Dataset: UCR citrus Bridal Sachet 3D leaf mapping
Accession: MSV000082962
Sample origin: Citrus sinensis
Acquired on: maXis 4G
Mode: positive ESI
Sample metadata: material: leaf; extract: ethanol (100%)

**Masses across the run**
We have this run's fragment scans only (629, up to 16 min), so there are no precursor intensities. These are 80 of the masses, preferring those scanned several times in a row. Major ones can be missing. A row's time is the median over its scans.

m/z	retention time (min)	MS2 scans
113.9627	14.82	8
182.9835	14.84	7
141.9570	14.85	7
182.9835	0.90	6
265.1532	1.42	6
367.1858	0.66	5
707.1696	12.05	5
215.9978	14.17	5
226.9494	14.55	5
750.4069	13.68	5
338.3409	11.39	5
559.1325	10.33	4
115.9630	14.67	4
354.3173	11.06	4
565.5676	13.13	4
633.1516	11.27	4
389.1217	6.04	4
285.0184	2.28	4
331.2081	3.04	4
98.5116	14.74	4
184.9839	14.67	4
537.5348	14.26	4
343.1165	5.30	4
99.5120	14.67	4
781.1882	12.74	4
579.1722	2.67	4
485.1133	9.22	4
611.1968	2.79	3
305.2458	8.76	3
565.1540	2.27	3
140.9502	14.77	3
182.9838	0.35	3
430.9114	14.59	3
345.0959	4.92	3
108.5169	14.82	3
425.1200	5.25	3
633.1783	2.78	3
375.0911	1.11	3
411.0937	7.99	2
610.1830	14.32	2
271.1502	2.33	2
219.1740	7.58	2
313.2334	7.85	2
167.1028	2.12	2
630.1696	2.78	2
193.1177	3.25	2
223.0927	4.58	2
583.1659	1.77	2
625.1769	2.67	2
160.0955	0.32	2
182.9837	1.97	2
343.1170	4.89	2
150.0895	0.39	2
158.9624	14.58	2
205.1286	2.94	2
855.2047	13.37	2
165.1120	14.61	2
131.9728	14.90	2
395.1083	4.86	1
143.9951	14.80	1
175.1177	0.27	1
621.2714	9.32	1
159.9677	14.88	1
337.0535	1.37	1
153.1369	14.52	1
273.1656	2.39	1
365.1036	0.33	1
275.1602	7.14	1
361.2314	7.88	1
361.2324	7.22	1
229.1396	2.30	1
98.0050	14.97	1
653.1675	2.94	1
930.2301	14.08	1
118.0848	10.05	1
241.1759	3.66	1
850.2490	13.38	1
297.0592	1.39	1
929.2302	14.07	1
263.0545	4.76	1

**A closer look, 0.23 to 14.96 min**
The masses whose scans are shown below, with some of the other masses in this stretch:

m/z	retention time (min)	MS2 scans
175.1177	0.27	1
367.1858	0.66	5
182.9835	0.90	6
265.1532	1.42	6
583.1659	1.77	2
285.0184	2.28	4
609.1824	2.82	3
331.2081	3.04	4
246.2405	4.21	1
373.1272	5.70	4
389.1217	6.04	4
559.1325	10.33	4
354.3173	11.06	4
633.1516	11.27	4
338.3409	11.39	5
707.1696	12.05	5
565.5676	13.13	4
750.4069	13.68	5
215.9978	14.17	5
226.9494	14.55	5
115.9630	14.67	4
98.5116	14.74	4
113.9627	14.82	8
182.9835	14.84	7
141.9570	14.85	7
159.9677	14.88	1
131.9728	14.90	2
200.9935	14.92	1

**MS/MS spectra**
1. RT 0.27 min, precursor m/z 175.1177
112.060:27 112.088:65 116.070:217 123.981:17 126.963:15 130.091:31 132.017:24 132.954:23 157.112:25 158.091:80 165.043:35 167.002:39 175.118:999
Likely formula C6H14N4O2 ([M+H]+, ion C6H15N4O2+). Likely class: Carboxylic acids and derivatives.
Candidates for C6H14N4O2 [M+H]+, with the chance of each: Arginine, NC(N)=NCCCC(N)C(=O)O, p=0.34 | 3-amino-5-(diaminomethylideneamino)pentanoic acid, N=C(N)NCCC(N)CC(=O)O, p=0.05 | none of these, p=0.61
Assigned peaks: 175.118 C6H15N4O2+ precursor | 158.091 C6H12N3O2+ loss of NH3 | 116.070 C5H10NO2+ loss of CH5N3 | 112.088 C5H10N3+ loss of CH5NO2

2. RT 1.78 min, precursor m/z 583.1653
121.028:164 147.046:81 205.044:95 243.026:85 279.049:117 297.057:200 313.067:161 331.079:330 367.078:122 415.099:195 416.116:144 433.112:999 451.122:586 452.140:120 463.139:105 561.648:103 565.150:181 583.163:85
Likely formula C26H30O15 ([M+H]+, ion C26H31O15+).
Assigned peaks: 583.163 C26H31O15+ precursor | 565.150 C26H29O14+ loss of H2O | 463.139 C19H27O13+ loss of C7H4O2 | 451.122 C21H23O11+ loss of C5H8O4 | 433.112 C21H21O10+ loss of C5H10O5 | 415.099 C21H19O9+ loss of C5H12O6 | 331.079 C17H15O7+ | 313.067 C17H13O6+ | 297.057 C13H13O8+ | 279.049 C13H11O7+ | 243.026 C13H7O5+ | 121.028 C7H5O2+

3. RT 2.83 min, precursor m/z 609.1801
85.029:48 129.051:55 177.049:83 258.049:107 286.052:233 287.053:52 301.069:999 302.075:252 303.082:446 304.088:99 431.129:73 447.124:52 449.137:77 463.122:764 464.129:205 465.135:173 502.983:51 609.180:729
Level 3: C28H32O15 | [M+H]+ | Diosmin or isomer | COc1ccc(-c2cc(=O)c3c(O)cc(OC4OC(COC5OC(C)C(O)C(O)C5O)C(O)C(O)C4O)cc3o2)cc1O.
Assigned peaks: 609.180 C28H33O15+ precursor | 463.122 C22H23O11+ loss of C6H10O4 | 301.069 C16H13O6+

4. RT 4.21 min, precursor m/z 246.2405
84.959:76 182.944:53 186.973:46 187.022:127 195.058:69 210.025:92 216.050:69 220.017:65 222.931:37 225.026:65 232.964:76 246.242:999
Ion formula probably C14H32NO2+. This scan alone may not settle the call.

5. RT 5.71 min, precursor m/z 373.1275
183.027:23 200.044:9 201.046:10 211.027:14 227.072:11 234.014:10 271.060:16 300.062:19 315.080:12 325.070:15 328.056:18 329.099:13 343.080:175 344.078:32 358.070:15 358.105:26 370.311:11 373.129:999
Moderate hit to Tangeritin, COc1ccc(-c2cc(=O)c3c(OC)c(OC)c(OC)c(OC)c3o2)cc1; C20H20O7 as [M+H]+. The formula is firmer than the structure. Belongs to Phenylpropanoids and polyketides > Flavonoids.
Assigned peaks: 373.129 C20H21O7+ precursor | 343.080 C18H15O7+ loss of C2H6 | 329.099 C18H17O6+ loss of C2H4O | 325.070 C18H13O6+ | 271.060 C15H11O5+ loss of C5H10O2 | 183.027 C8H7O5+ loss of C12H14O2

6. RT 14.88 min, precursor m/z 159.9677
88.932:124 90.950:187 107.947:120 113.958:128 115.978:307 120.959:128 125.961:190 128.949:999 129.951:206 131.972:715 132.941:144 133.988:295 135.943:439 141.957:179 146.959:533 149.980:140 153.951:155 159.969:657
Reads as inorganic or metal-containing ion.

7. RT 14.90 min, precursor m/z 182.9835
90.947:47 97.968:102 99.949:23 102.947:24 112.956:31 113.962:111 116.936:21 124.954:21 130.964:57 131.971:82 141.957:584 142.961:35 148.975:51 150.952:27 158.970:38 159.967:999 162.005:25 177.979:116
Reads as inorganic or metal-containing ion.

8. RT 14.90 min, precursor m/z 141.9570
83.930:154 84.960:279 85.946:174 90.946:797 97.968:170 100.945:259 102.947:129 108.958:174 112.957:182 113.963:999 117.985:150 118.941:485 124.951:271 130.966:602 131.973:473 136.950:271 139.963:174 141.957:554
Reads as inorganic or metal-containing ion.

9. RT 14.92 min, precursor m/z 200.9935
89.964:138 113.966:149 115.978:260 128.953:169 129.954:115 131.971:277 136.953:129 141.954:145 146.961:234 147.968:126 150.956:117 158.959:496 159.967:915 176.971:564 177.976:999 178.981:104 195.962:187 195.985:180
Reads as inorganic or metal-containing ion.

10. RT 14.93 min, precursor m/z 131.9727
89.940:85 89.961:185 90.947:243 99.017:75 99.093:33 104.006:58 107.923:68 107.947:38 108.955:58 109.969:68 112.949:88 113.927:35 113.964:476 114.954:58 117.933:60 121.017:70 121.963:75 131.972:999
Reads as iron adduct ion (FeC2H6NO2+). This scan alone may not settle the call.

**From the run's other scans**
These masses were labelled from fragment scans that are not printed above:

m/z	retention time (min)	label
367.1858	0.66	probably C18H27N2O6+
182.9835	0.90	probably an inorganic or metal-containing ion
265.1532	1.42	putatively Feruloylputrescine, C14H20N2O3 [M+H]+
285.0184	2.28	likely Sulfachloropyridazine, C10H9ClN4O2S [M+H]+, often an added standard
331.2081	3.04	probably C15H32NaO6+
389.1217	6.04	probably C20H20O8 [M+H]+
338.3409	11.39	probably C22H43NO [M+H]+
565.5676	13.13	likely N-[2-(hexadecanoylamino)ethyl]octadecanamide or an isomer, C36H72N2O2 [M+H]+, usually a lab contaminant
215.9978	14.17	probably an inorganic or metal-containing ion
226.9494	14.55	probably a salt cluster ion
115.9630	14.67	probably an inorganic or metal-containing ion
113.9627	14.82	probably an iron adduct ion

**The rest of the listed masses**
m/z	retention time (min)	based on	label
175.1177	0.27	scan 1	probably C6H14N4O2 [M+H]+
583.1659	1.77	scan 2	probably C26H30O15 [M+H]+
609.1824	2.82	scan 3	tentatively Diosmin or an isomer, C28H32O15 [M+H]+
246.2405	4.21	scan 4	tentatively C14H32NO2+
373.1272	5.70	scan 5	tentatively Tangeritin or an isomer, C20H20O7 [M+H]+
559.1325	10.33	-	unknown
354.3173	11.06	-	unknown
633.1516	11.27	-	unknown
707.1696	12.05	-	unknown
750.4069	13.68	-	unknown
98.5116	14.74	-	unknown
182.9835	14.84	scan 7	probably an inorganic or metal-containing ion
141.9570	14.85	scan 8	probably an inorganic or metal-containing ion
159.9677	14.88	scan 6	probably an inorganic or metal-containing ion
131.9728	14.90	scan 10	probably an iron adduct ion
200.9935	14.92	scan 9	probably an inorganic or metal-containing ion